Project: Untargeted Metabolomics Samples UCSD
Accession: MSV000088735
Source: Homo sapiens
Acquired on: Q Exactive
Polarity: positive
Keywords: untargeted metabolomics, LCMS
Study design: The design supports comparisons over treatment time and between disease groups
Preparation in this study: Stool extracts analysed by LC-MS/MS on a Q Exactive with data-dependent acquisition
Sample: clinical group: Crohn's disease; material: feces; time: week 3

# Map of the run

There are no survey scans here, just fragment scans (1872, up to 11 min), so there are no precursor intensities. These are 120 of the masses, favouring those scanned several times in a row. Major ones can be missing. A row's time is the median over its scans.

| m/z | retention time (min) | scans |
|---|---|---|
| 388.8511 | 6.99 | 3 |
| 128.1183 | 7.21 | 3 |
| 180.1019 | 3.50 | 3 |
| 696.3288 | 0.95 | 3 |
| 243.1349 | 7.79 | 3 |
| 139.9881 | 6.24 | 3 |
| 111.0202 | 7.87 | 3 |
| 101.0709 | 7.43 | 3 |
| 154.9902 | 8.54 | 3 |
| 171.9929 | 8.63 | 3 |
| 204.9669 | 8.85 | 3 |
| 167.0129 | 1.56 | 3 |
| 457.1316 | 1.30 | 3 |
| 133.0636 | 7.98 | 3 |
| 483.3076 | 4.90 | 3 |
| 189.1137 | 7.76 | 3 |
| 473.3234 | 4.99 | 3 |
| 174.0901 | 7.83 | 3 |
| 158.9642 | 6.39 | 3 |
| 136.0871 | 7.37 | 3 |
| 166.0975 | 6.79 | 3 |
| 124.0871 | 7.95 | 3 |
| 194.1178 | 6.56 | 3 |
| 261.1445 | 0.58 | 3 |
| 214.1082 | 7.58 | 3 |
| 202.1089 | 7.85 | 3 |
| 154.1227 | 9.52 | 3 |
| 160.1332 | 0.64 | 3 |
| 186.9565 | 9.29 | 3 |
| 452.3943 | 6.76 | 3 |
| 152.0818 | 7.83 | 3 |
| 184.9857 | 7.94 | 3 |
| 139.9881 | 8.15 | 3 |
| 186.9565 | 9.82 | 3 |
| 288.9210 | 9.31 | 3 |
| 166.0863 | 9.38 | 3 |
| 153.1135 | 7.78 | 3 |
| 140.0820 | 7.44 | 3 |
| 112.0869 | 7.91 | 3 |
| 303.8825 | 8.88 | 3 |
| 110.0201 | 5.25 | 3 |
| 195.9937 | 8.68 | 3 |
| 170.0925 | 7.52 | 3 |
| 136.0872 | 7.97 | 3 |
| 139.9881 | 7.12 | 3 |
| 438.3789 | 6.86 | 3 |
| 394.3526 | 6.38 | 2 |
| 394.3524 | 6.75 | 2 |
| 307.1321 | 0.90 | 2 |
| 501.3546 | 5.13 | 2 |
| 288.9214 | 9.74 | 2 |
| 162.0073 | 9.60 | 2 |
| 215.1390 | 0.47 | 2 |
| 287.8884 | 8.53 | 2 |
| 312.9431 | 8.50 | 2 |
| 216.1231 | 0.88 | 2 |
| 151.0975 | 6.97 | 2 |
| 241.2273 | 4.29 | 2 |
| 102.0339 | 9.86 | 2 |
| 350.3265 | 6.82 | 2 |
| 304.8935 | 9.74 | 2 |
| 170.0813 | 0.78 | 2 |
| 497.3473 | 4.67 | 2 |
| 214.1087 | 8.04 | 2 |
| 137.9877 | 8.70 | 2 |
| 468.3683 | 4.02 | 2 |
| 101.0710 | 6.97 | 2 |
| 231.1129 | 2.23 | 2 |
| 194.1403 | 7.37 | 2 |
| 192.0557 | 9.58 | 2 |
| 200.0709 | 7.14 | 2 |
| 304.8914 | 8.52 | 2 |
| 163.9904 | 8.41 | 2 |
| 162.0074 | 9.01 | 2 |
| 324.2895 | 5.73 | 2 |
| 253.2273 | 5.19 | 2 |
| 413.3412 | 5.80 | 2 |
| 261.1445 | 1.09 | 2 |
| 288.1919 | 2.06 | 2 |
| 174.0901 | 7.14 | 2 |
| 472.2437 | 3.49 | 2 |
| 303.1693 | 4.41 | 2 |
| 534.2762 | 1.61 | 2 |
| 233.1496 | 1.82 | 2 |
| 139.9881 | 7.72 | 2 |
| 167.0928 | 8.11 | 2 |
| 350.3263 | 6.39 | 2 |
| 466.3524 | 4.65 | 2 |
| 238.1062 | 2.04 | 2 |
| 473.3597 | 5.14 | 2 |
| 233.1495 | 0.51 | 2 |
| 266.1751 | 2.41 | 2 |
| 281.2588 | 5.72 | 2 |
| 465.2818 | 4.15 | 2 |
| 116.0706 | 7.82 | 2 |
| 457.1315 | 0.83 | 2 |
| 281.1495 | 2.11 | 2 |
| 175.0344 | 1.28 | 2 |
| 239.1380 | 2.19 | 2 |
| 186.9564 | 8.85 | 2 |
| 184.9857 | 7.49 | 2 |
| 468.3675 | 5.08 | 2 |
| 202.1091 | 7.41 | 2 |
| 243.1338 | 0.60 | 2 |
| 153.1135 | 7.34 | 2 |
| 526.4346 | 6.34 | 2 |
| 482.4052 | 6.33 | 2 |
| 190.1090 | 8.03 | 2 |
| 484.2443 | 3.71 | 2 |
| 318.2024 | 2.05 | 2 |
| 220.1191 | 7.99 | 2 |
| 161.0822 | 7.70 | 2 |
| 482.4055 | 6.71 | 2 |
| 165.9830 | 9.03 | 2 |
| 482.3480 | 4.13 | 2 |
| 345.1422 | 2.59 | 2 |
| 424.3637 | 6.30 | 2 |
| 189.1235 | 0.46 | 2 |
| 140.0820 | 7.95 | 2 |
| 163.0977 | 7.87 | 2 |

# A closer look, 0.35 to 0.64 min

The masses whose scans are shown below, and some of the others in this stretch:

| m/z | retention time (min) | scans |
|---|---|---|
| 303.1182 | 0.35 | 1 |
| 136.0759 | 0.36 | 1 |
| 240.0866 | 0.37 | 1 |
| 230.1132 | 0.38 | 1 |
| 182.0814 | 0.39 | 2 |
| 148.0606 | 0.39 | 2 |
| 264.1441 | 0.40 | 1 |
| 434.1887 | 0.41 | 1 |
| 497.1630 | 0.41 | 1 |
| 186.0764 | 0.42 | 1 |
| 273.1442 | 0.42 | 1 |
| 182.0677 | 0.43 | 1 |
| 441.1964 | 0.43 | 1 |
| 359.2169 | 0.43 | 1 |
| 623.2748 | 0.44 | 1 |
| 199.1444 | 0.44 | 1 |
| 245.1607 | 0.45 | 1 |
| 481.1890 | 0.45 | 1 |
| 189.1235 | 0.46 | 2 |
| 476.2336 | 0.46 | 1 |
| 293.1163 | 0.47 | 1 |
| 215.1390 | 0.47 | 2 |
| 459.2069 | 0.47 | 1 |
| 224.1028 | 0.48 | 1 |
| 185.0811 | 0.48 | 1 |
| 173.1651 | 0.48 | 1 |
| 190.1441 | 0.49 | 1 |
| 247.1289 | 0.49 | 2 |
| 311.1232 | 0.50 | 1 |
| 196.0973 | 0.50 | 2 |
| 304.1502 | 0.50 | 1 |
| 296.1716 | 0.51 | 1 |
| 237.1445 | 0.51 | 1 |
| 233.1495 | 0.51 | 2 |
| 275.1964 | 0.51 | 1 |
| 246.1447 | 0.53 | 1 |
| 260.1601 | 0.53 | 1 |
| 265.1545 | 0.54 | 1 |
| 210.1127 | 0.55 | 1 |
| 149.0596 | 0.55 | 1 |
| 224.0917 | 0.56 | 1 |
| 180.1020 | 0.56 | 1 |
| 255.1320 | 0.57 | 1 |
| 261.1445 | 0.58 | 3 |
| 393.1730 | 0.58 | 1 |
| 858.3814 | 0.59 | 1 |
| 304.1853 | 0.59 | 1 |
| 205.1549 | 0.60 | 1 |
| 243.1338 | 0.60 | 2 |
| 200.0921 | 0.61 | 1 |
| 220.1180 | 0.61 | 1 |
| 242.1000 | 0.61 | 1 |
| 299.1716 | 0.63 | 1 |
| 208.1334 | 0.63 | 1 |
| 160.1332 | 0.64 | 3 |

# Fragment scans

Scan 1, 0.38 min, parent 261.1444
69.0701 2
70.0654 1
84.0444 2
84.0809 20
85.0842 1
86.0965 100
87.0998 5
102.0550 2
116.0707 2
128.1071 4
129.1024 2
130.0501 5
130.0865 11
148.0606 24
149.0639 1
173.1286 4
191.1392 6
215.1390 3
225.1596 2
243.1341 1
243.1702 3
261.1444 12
Tentative: Leu-Glu (C11H20N2O5, [M+H]+), CC(C)CC(N)C(=O)NC(CCC(=O)O)C(=O)O, or a close isomer. Class: Organic acids and derivatives / Carboxylic acids and derivatives.
Annotated peaks:
m/z 69.0701 C5H9+
m/z 70.0654 C4H8N+
m/z 84.0444 C4H6NO+
m/z 84.0809 C5H10N+
m/z 86.0965 C5H12N+
m/z 102.0550 C4H8NO2+
m/z 116.0707 C5H10NO2+
m/z 129.1024 C6H13N2O+
m/z 130.0501 C5H8NO3+
m/z 130.0865 C6H12NO2+
m/z 148.0606 C5H10NO4+
m/z 215.1390 C10H19N2O3+
m/z 243.1341 C11H19N2O4+
m/z 261.1444 C11H21N2O5+ precursor

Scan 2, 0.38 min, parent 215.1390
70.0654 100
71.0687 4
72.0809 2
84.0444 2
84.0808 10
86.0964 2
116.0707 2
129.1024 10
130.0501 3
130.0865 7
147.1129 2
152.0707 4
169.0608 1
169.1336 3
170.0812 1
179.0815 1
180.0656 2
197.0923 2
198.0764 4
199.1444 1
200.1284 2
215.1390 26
Ion C10H19N2O3+, likely [M+H]+ of C10H18N2O3; structure open. Class: Carboxylic acids and derivatives.
Chance of each structure for C10H18N2O3 [M+H]+:
H-Pro-Val-OH, CC(C)C(NC(=O)C1CCCN1)C(=O)O: 16%
not listed: 84%
Annotated peaks:
m/z 70.0654 C4H8N+
m/z 84.0808 C5H10N+
m/z 129.1024 C6H13N2O+
m/z 130.0865 C6H12NO2+
m/z 152.0707 C8H10NO2+
m/z 215.1390 C10H19N2O3+ precursor

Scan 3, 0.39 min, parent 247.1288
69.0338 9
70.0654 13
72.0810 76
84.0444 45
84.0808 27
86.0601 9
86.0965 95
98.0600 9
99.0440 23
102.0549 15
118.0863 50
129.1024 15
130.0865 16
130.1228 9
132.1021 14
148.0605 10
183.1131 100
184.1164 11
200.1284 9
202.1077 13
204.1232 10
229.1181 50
Ion C10H19N2O5+, likely [M+H]+ of C10H18N2O5; structure open. Class: Carboxylic acids and derivatives.
Chance of each structure for C10H18N2O5 [M+H]+:
H-glu-val-oh, CC(C)C(NC(=O)C(N)CCC(=O)O)C(=O)O: 49%
gamma-glutamylvaline, CC(C)C(NC(=O)CCC(N)C(=O)O)C(=O)O: 9%
not listed: 42%
Annotated peaks:
m/z 69.0338 C4H5O+
m/z 70.0654 C4H8N+
m/z 72.0810 C4H10N+
m/z 84.0444 C4H6NO+
m/z 84.0808 C5H10N+
m/z 86.0601 C4H8NO+
m/z 86.0965 C5H12N+
m/z 98.0600 C5H8NO+
m/z 99.0440 C5H7O2+
m/z 102.0549 C4H8NO2+
m/z 118.0863 C5H12NO2+
m/z 129.1024 C6H13N2O+
m/z 130.0865 C6H12NO2+
m/z 130.1228 C7H16NO+
m/z 132.1021 C6H14NO2+
m/z 148.0605 C5H10NO4+
m/z 183.1131 C9H15N2O2+
m/z 202.1077 C9H16NO4+
m/z 204.1232 C9H18NO4+
m/z 229.1181 C10H17N2O4+

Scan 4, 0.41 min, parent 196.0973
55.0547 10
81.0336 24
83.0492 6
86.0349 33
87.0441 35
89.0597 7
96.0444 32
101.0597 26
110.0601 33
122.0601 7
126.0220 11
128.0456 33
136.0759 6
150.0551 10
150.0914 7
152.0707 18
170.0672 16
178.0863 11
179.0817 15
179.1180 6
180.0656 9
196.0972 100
Ion C10H14NO3+, likely [M+H]+ of C10H13NO3; structure open.
Annotated peaks:
m/z 55.0547 C4H7+
m/z 81.0336 C5H5O+
m/z 83.0492 C5H7O+
m/z 87.0441 C4H7O2+
m/z 89.0597 C4H9O2+
m/z 96.0444 C5H6NO+
m/z 101.0597 C5H9O2+
m/z 110.0601 C6H8NO+
m/z 122.0601 C7H8NO+
m/z 136.0759 C8H10NO+
m/z 150.0551 C8H8NO2+
m/z 150.0914 C9H12NO+
m/z 152.0707 C8H10NO2+
m/z 178.0863 C10H12NO2+
m/z 180.0656 C9H10NO3+
m/z 196.0972 C10H14NO3+ precursor

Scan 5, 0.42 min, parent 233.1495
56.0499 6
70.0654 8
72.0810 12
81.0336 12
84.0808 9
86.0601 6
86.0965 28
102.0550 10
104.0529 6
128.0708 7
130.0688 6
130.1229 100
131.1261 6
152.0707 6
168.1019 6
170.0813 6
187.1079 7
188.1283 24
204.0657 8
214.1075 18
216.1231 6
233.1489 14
Ion C10H21N2O4+, likely [M+H]+ of C10H20N2O4; structure open. Class: Carboxylic acids and derivatives.
Annotated peaks:
m/z 56.0499 C3H6N+
m/z 70.0654 C4H8N+
m/z 72.0810 C4H10N+
m/z 81.0336 C5H5O+
m/z 84.0808 C5H10N+
m/z 86.0601 C4H8NO+
m/z 86.0965 C5H12N+
m/z 102.0550 C4H8NO2+
m/z 128.0708 C6H10NO2+
m/z 130.1229 C7H16NO+
m/z 152.0707 C8H10NO2+
m/z 168.1019 C9H14NO2+
m/z 170.0813 C8H12NO3+
m/z 187.1079 C8H15N2O3+
m/z 188.1283 C9H18NO3+
m/z 216.1231 C10H18NO4+
m/z 233.1489 C10H21N2O4+ precursor

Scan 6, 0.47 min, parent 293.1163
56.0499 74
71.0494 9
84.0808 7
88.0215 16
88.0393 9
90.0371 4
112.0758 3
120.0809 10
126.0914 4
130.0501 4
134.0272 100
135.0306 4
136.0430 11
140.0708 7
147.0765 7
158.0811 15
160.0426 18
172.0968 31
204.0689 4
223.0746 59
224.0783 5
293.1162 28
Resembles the [M+H]+ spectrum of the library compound (CCCCCC(=O)NC(CCSCC(N)C(=O)O)C(=O)O, m/z 321.1479); the precursor differs by -C2H4. Ion C11H21N2O5S+, neutral C11H20N2O5S. The link is tentative.
Annotated peaks:
m/z 71.0494 C4H7O+
m/z 88.0215 C3H6NS+
m/z 88.0393 C3H6NO2+
m/z 90.0371 C3H8NS+
m/z 126.0914 C7H12NO+
m/z 134.0272 C4H8NO2S+
m/z 136.0430 C4H10NO2S+
m/z 140.0708 C7H10NO2+
m/z 158.0811 C7H12NO3+
m/z 160.0426 C6H10NO2S+
m/z 172.0968 C8H14NO3+
m/z 204.0689 C8H14NO3S+
m/z 223.0746 C7H15N2O4S+
m/z 293.1162 C11H21N2O5S+ precursor

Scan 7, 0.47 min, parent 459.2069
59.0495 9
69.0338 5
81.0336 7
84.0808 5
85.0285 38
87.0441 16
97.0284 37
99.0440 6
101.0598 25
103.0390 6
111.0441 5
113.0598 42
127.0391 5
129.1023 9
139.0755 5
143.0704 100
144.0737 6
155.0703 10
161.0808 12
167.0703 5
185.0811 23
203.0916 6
Tentative composition C18H35O13+.
Annotated peaks:
m/z 59.0495 C3H7O+
m/z 69.0338 C4H5O+
m/z 81.0336 C5H5O+
m/z 85.0285 C4H5O2+
m/z 87.0441 C4H7O2+
m/z 97.0284 C5H5O2+
m/z 99.0440 C5H7O2+
m/z 101.0598 C5H9O2+
m/z 103.0390 C4H7O3+
m/z 111.0441 C6H7O2+
m/z 113.0598 C6H9O2+
m/z 127.0391 C6H7O3+
m/z 139.0755 C8H11O2+
m/z 143.0704 C7H11O3+
m/z 155.0703 C8H11O3+
m/z 161.0808 C7H13O4+
m/z 167.0703 C9H11O3+
m/z 185.0811 C9H13O4+
m/z 203.0916 C9H15O5+

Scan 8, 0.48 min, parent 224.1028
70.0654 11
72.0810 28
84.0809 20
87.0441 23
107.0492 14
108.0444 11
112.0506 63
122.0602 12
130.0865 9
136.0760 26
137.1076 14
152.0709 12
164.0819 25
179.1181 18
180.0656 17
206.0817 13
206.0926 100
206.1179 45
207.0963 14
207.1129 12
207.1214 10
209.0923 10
Ion C10H14N3O3+, likely [M+H]+ of C10H13N3O3; structure open.
Annotated peaks:
m/z 70.0654 C4H8N+
m/z 72.0810 C4H10N+
m/z 84.0809 C5H10N+
m/z 87.0441 C4H7O2+
m/z 107.0492 C7H7O+
m/z 108.0444 C6H6NO+
m/z 112.0506 C4H6N3O+
m/z 122.0602 C7H8NO+
m/z 130.0865 C6H12NO2+
m/z 136.0760 C8H10NO+
m/z 137.1076 C8H13N2+
m/z 152.0709 C8H10NO2+
m/z 164.0819 C8H10N3O+
m/z 180.0656 C9H10NO3+
m/z 206.0926 C10H12N3O2+

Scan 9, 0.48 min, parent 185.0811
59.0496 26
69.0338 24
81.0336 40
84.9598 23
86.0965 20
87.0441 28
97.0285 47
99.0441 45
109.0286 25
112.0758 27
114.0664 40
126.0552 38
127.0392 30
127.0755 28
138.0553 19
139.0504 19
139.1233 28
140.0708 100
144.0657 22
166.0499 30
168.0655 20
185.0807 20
Fragments with one fitting formula: 144.0657 C6H10NO3+, 140.0708 C7H10NO2+, 139.0504 C6H7N2O2+, 138.0553 C7H8NO2+, 127.0755 C7H11O2+, 127.0392 C6H7O3+, 126.0552 C6H8NO2+, 114.0664 C4H8N3O+, 112.0758 C6H10NO+, 109.0286 C6H5O2+, 99.0441 C5H7O2+, 97.0285 C5H5O2+, 87.0441 C4H7O2+, 81.0336 C5H5O+, 69.0338 C4H5O+, 59.0496 C3H7O+. No formula scored well. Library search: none.

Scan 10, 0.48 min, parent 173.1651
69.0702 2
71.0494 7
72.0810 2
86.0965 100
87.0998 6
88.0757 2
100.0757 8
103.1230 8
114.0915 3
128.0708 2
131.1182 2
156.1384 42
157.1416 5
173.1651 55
Ion C9H21N2O+, likely [M+H]+ of C9H20N2O; structure open. Class: Carboximidic acids and derivatives.
Chance of each structure for C9H20N2O [M+H]+:
N-(5-aminopentyl)butanamide, CCCC(=O)NCCCCCN (in silico): 11%
N-(5-aminopentyl)-2-methylpropanamide, CC(C)C(=O)NCCCCCN: 5%
not listed: 84%
Annotated peaks:
m/z 71.0494 C4H7O+
m/z 86.0965 C5H12N+
m/z 100.0757 C5H10NO+
m/z 103.1230 C5H15N2+
m/z 156.1384 C9H18NO+
m/z 173.1651 C9H21N2O+ precursor

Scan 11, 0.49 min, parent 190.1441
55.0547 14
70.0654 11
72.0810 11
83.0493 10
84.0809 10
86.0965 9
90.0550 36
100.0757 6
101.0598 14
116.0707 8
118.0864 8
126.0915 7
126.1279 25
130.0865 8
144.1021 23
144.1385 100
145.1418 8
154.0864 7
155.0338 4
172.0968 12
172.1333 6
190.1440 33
Ion C9H20NO3+, likely [M+H]+ of C9H19NO3; structure open. Class: Carboxylic acids and derivatives.
Annotated peaks:
m/z 55.0547 C4H7+
m/z 70.0654 C4H8N+
m/z 72.0810 C4H10N+
m/z 83.0493 C5H7O+
m/z 84.0809 C5H10N+
m/z 86.0965 C5H12N+
m/z 90.0550 C3H8NO2+
m/z 100.0757 C5H10NO+
m/z 101.0598 C5H9O2+
m/z 116.0707 C5H10NO2+
m/z 118.0864 C5H12NO2+
m/z 126.0915 C7H12NO+
m/z 126.1279 C8H16N+
m/z 130.0865 C6H12NO2+
m/z 144.1021 C7H14NO2+
m/z 144.1385 C8H18NO+
m/z 172.1333 C9H18NO2+
m/z 190.1440 C9H20NO3+ precursor

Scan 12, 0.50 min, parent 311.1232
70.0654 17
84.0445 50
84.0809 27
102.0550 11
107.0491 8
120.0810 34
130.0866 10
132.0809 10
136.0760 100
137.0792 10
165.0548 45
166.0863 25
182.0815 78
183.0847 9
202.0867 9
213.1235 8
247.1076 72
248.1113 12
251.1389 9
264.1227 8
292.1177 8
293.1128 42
Formula C14H18N2O6, ion [M+H]+. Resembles alpha-Glutamyl-Tyrosine (NC(CCC(=O)O)C(=O)NC(Cc1ccc(O)cc1)C(=O)O) but not peak for peak; possibly an isomer.
Annotated peaks:
m/z 84.0445 C4H6NO+
m/z 84.0809 C5H10N+
m/z 102.0550 C4H8NO2+
m/z 107.0491 C7H7O+
m/z 120.0810 C8H10N+
m/z 136.0760 C8H10NO+
m/z 165.0548 C9H9O3+
m/z 166.0863 C9H12NO2+
m/z 182.0815 C9H12NO3+
m/z 202.0867 C12H12NO2+
m/z 213.1235 C10H17N2O3+
m/z 247.1076 C13H15N2O3+
m/z 293.1128 C14H17N2O5+

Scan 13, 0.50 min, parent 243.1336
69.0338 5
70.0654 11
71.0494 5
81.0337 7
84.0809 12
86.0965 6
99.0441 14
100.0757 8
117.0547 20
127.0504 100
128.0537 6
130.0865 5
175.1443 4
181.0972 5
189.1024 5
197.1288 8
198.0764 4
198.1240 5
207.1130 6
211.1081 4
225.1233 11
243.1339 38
Ion C11H19N2O4+, likely [M+H]+ of C11H18N2O4; structure open.
Chance of each structure for C11H18N2O4 [M+H]+:
CC1=CN(C2CC(O)C(CO)O2)C(=O)NC1C: 11%
not listed: 89%
Annotated peaks:
m/z 69.0338 C4H5O+
m/z 70.0654 C4H8N+
m/z 71.0494 C4H7O+
m/z 81.0337 C5H5O+
m/z 84.0809 C5H10N+
m/z 86.0965 C5H12N+
m/z 99.0441 C5H7O2+
m/z 100.0757 C5H10NO+
m/z 117.0547 C5H9O3+
m/z 127.0504 C5H7N2O2+
m/z 130.0865 C6H12NO2+
m/z 181.0972 C9H13N2O2+
m/z 189.1024 C11H13N2O+
m/z 197.1288 C10H17N2O2+
m/z 207.1130 C11H15N2O2+
m/z 225.1233 C11H17N2O3+
m/z 243.1339 C11H19N2O4+ precursor

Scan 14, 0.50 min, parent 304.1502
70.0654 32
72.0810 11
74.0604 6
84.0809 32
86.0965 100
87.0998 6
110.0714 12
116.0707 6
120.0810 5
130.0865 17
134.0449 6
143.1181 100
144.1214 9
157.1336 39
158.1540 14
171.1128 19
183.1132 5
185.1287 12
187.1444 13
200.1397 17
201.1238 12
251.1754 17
Ion C12H22N3O6+, likely [M+H]+ of C12H21N3O6; structure open.
Annotated peaks:
m/z 70.0654 C4H8N+
m/z 72.0810 C4H10N+
m/z 74.0604 C3H8NO+
m/z 84.0809 C5H10N+
m/z 86.0965 C5H12N+
m/z 110.0714 C5H8N3+
m/z 116.0707 C5H10NO2+
m/z 120.0810 C8H10N+
m/z 130.0865 C6H12NO2+
m/z 134.0449 C4H8NO4+
m/z 143.1181 C7H15N2O+
m/z 157.1336 C8H17N2O+
m/z 158.1540 C9H20NO+
m/z 171.1128 C8H15N2O2+
m/z 183.1132 C9H15N2O2+
m/z 185.1287 C9H17N2O2+
m/z 187.1444 C9H19N2O2+
m/z 200.1397 C9H18N3O2+
m/z 201.1238 C9H17N2O3+

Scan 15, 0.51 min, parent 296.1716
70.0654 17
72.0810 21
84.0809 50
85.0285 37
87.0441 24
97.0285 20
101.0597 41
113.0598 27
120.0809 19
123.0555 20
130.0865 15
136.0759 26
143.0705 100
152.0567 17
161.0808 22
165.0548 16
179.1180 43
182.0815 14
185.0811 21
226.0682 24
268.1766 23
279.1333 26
Tentative composition C12H26NO7+. This ion alone may not settle the call.
Annotated peaks:
m/z 70.0654 C4H8N+
m/z 72.0810 C4H10N+
m/z 84.0809 C5H10N+
m/z 85.0285 C4H5O2+
m/z 87.0441 C4H7O2+
m/z 97.0285 C5H5O2+
m/z 101.0597 C5H9O2+
m/z 113.0598 C6H9O2+
m/z 120.0809 C8H10N+
m/z 130.0865 C6H12NO2+
m/z 136.0759 C8H10NO+
m/z 143.0705 C7H11O3+
m/z 161.0808 C7H13O4+
m/z 165.0548 C9H9O3+
m/z 182.0815 C9H12NO3+
m/z 185.0811 C9H13O4+
m/z 268.1766 C11H26NO6+

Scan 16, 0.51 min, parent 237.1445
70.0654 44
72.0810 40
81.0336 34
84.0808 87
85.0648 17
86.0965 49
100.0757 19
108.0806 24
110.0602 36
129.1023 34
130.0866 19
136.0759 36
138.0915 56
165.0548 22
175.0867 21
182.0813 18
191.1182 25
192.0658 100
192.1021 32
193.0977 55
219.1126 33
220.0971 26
Tentative composition C9H21N2O5+. This ion alone may not settle the call.
Annotated peaks:
m/z 70.0654 C4H8N+
m/z 72.0810 C4H10N+
m/z 81.0336 C5H5O+
m/z 84.0808 C5H10N+
m/z 85.0648 C5H9O+
m/z 86.0965 C5H12N+
m/z 100.0757 C5H10NO+
m/z 108.0806 C7H10N+
m/z 110.0602 C6H8NO+
m/z 129.1023 C6H13N2O+
m/z 130.0866 C6H12NO2+
m/z 136.0759 C8H10NO+
m/z 138.0915 C8H12NO+

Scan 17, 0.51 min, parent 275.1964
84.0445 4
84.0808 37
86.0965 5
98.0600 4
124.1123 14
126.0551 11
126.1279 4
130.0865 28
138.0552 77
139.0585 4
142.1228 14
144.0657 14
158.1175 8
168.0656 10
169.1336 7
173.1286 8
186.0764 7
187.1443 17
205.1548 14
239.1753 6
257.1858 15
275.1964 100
Ion C13H27N2O4+, likely [M+H]+ of C13H26N2O4; structure open. Class: Carboxylic acids and derivatives.
Annotated peaks:
m/z 84.0445 C4H6NO+
m/z 84.0808 C5H10N+
m/z 86.0965 C5H12N+
m/z 98.0600 C5H8NO+
m/z 124.1123 C8H14N+
m/z 126.0551 C6H8NO2+
m/z 126.1279 C8H16N+
m/z 130.0865 C6H12NO2+
m/z 138.0552 C7H8NO2+
m/z 142.1228 C8H16NO+
m/z 144.0657 C6H10NO3+
m/z 158.1175 C8H16NO2+
m/z 169.1336 C9H17N2O+
m/z 173.1286 C8H17N2O2+
m/z 187.1443 C9H19N2O2+
m/z 205.1548 C9H21N2O3+
m/z 239.1753 C13H23N2O2+
m/z 257.1858 C13H25N2O3+
m/z 275.1964 C13H27N2O4+ precursor

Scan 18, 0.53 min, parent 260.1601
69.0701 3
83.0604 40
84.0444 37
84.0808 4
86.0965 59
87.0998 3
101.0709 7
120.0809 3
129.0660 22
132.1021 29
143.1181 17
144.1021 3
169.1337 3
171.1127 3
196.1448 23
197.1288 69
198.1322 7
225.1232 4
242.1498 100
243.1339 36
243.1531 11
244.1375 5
Elutes with scan 13, and together they fit one molecule, C11H18N2O4, as [M+H]+ there and [M+NH4]+ here. So this ion is probably C11H22N3O4+.
Chance of each structure for C11H21N3O4 [M+H]+:
Gln-Ile, CCC(C)C(NC(=O)C(N)CCC(N)=O)C(=O)O: 10%
Gln-Leu, CC(C)CC(NC(=O)C(N)CCC(N)=O)C(=O)O: 6%
not listed: 84%
Annotated peaks:
m/z 83.0604 C4H7N2+
m/z 84.0444 C4H6NO+
m/z 86.0965 C5H12N+
m/z 101.0709 C4H9N2O+
m/z 129.0660 C5H9N2O2+
m/z 132.1021 C6H14NO2+
m/z 143.1181 C7H15N2O+
m/z 196.1448 C10H18N3O+
m/z 197.1288 C10H17N2O2+
m/z 242.1498 C11H20N3O3+
m/z 243.1339 C11H19N2O4+

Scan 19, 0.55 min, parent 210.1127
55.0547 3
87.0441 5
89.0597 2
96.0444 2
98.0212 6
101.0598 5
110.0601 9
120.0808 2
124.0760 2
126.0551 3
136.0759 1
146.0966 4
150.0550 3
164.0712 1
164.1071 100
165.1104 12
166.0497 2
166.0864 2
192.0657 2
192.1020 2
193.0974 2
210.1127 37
Composition C11H16NO3+; not identified further.
Annotated peaks:
m/z 87.0441 C4H7O2+
m/z 101.0598 C5H9O2+
m/z 110.0601 C6H8NO+
m/z 164.1071 C10H14NO+
m/z 210.1127 C11H16NO3+ precursor

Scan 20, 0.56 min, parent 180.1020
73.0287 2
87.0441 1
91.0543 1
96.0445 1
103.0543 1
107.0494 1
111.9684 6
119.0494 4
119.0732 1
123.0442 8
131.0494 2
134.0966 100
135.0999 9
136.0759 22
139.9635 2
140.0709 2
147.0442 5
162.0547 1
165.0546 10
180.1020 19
Composition C10H14NO2+; not identified further. Possibly formed in the source.
Annotated peaks:
m/z 119.0494 C8H7O+
m/z 123.0442 C7H7O2+
m/z 134.0966 C9H12N+
m/z 136.0759 C8H10NO+
m/z 180.1020 C10H14NO2+ precursor

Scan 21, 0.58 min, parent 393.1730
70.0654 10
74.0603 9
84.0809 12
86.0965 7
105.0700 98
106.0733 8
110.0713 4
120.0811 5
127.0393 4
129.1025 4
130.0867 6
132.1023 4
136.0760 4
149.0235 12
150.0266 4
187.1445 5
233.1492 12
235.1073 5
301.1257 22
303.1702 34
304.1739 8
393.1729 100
Fragments with one fitting formula: 130.0867 C6H12NO2+, 105.0700 C8H9+, 86.0965 C5H12N+, 84.0809 C5H10N+, 74.0603 C3H8NO+, 70.0654 C4H8N+. No formula scored well. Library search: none.

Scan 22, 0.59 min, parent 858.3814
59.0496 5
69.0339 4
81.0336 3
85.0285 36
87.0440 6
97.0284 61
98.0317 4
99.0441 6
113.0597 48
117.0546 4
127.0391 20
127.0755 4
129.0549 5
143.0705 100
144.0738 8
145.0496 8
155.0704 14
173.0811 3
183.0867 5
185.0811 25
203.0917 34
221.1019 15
Tentative composition C33H64NO24+.
Annotated peaks:
m/z 59.0496 C3H7O+
m/z 85.0285 C4H5O2+
m/z 87.0440 C4H7O2+
m/z 97.0284 C5H5O2+
m/z 99.0441 C5H7O2+
m/z 113.0597 C6H9O2+
m/z 117.0546 C5H9O3+
m/z 127.0391 C6H7O3+
m/z 127.0755 C7H11O2+
m/z 129.0549 C6H9O3+
m/z 143.0705 C7H11O3+
m/z 145.0496 C6H9O4+
m/z 155.0704 C8H11O3+
m/z 183.0867 C6H15O6+
m/z 185.0811 C9H13O4+
m/z 203.0917 C9H15O5+
m/z 221.1019 C9H17O6+

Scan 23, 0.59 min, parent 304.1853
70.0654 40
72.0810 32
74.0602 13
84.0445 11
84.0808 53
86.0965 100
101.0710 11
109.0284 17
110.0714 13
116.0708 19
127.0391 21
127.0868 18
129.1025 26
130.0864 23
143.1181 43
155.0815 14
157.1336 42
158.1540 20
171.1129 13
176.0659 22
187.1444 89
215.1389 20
Ion C13H26N3O5+, likely [M+H]+ of C13H25N3O5; structure open.
Annotated peaks:
m/z 70.0654 C4H8N+
m/z 72.0810 C4H10N+
m/z 74.0602 C3H8NO+
m/z 84.0445 C4H6NO+
m/z 84.0808 C5H10N+
m/z 86.0965 C5H12N+
m/z 101.0710 C4H9N2O+
m/z 109.0284 C6H5O2+
m/z 110.0714 C5H8N3+
m/z 116.0708 C5H10NO2+
m/z 127.0391 C6H7O3+
m/z 127.0868 C6H11N2O+
m/z 129.1025 C6H13N2O+
m/z 130.0864 C6H12NO2+
m/z 143.1181 C7H15N2O+
m/z 155.0815 C7H11N2O2+
m/z 157.1336 C8H17N2O+
m/z 158.1540 C9H20NO+
m/z 171.1129 C8H15N2O2+
m/z 176.0659 C5H10N3O4+
m/z 187.1444 C9H19N2O2+
m/z 215.1389 C10H19N2O3+

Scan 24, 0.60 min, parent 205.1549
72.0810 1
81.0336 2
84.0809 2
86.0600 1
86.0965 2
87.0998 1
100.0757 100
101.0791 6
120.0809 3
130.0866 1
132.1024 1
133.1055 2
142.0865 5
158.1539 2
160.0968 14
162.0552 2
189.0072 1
Composition C9H21N2O3+; not identified further.
Annotated peaks:
m/z 100.0757 C5H10NO+
m/z 142.0865 C7H12NO2+
m/z 160.0968 C7H14NO3+

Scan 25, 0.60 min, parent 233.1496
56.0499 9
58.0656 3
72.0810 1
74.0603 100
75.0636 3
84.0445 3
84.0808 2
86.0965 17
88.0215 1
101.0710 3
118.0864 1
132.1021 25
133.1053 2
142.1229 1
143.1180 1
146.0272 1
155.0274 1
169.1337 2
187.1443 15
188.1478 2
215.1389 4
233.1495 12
Ion C10H21N2O4+, likely [M+H]+ of C10H20N2O4; structure open.
Annotated peaks:
m/z 56.0499 C3H6N+
m/z 74.0603 C3H8NO+
m/z 86.0965 C5H12N+
m/z 132.1021 C6H14NO2+
m/z 187.1443 C9H19N2O2+
m/z 215.1389 C10H19N2O3+
m/z 233.1495 C10H21N2O4+ precursor

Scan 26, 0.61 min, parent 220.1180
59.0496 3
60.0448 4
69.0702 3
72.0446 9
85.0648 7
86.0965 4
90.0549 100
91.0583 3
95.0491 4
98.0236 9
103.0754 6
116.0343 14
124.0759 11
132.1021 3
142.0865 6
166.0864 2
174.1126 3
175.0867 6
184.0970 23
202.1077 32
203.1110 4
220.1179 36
[M+H]+ of pantothenic acid (C9H17NO5); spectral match. CC(C)(CO)C(O)C(=O)NCCC(=O)O. (Organooxygen compounds).
Annotated peaks:
m/z 59.0496 C3H7O+
m/z 69.0702 C5H9+
m/z 72.0446 C3H6NO+
m/z 85.0648 C5H9O+
m/z 86.0965 C5H12N+
m/z 90.0549 C3H8NO2+
m/z 95.0491 C6H7O+
m/z 98.0236 C4H4NO2+
m/z 103.0754 C5H11O2+ (piece *C(O)C(C)(C)CO)
m/z 116.0343 C4H6NO3+ (piece *C(=O)NCCC(=O)O)
m/z 124.0759 C7H10NO+
m/z 142.0865 C7H12NO2+
m/z 166.0864 C9H12NO2+
m/z 174.1126 C8H16NO3+
m/z 184.0970 C9H14NO3+
m/z 202.1077 C9H16NO4+
m/z 220.1179 C9H18NO5+ precursor

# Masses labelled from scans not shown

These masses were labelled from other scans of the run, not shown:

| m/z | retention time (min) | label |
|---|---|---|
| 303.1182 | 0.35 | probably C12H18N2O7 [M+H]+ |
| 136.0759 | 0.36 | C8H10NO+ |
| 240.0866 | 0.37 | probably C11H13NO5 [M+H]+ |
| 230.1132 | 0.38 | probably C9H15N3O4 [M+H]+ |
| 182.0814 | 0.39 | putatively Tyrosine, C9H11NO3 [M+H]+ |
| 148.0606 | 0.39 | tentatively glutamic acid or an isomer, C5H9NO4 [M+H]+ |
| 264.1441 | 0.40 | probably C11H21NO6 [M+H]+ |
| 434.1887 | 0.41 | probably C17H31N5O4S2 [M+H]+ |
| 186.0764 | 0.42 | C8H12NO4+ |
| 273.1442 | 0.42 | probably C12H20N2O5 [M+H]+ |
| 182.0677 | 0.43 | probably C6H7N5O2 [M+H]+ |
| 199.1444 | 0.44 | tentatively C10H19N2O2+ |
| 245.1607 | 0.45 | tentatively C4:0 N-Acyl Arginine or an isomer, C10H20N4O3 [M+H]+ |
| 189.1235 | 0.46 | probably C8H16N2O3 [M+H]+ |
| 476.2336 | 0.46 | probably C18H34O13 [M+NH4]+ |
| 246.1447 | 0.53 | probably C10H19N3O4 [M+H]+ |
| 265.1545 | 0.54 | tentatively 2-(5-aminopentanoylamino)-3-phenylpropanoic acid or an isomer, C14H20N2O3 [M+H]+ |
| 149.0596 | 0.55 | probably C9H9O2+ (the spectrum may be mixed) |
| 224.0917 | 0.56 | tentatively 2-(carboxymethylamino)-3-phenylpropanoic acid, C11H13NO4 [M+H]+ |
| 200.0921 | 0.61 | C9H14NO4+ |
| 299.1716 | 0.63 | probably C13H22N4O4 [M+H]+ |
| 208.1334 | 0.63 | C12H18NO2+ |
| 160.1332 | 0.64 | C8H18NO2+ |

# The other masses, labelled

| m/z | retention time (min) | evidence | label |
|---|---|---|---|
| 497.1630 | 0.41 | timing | probably [M+K]+ of the molecule that gives 476.2336 (C18H34O13) |
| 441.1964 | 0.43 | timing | probably [M+H-H2O]+ of the molecule that gives 476.2336 (C18H34O13) |
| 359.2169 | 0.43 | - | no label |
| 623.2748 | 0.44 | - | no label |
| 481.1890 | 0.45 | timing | probably [M+Na]+ of the molecule that gives 476.2336 (C18H34O13) |
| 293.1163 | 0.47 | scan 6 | probably C11H20N2O5S [M+H]+ |
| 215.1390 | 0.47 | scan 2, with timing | probably [M+H-H2O]+ of the molecule that gives 233.1495 (C10H20N2O4) |
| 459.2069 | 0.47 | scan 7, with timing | probably [M+H]+ of the molecule that gives 476.2336 (C18H34O13) |
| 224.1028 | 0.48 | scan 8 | probably C10H13N3O3 [M+H]+ |
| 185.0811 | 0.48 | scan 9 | no label |
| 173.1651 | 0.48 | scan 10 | probably C9H20N2O [M+H]+ |
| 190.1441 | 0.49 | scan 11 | probably C9H19NO3 [M+H]+ |
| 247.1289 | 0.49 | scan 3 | probably C10H18N2O5 [M+H]+ |
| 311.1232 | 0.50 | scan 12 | tentatively alpha-Glutamyl-Tyrosine or an isomer, C14H18N2O6 [M+H]+ |
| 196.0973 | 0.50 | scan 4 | probably C10H13NO3 [M+H]+ |
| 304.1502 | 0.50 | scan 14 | probably C12H21N3O6 [M+H]+ |
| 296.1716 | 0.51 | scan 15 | tentatively C12H26NO7+ |
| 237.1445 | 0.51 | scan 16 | tentatively C9H21N2O5+ |
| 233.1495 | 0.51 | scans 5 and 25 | probably C10H20N2O4 [M+H]+ |
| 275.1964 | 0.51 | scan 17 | probably C13H26N2O4 [M+H]+ |
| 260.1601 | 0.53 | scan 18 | probably C11H21N3O4 [M+H]+ |
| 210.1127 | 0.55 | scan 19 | C11H16NO3+ |
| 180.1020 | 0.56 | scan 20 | C10H14NO2+ |
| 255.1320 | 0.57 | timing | probably [M+Na]+ of the molecule that gives 233.1495 (C10H20N2O4) |
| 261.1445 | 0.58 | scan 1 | tentatively Leu-Glu or an isomer, C11H20N2O5 [M+H]+ |
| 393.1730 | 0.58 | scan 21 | no label |
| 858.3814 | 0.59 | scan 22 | tentatively C33H64NO24+ |
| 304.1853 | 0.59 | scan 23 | probably C13H25N3O5 [M+H]+ |
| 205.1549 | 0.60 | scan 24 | C9H21N2O3+ |
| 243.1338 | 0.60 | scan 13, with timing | probably [M+H-NH3]+ of the molecule that gives 260.1601 (C11H21N3O4) |
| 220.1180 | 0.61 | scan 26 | putatively pantothenic acid, C9H17NO5 [M+H]+ |
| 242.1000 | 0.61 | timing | probably [M+Na]+ of the molecule that gives 220.1180 (putatively pantothenic acid) |

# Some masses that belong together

- At 0.46 min, 5 masses probably come from one molecule, C18H34O13: 476.2336 [M+NH4]+, 459.2069 [M+H]+, 481.1890 [M+Na]+, 497.1630 [M+K]+ and 441.1964 [M+H-H2O]+.
- At 0.51 min, 3 masses probably come from one molecule, C10H20N2O4: 233.1495 [M+H]+, 255.1320 [M+Na]+ and 215.1390 [M+H-H2O]+.
- At 0.53 min, 2 masses probably come from one molecule, C11H21N3O4: 260.1601 [M+H]+ and 243.1338 [M+H-NH3]+.
- At 0.61 min, 2 masses probably come from one molecule, putatively pantothenic acid (C9H17NO5): 220.1180 [M+H]+ and 242.1000 [M+Na]+.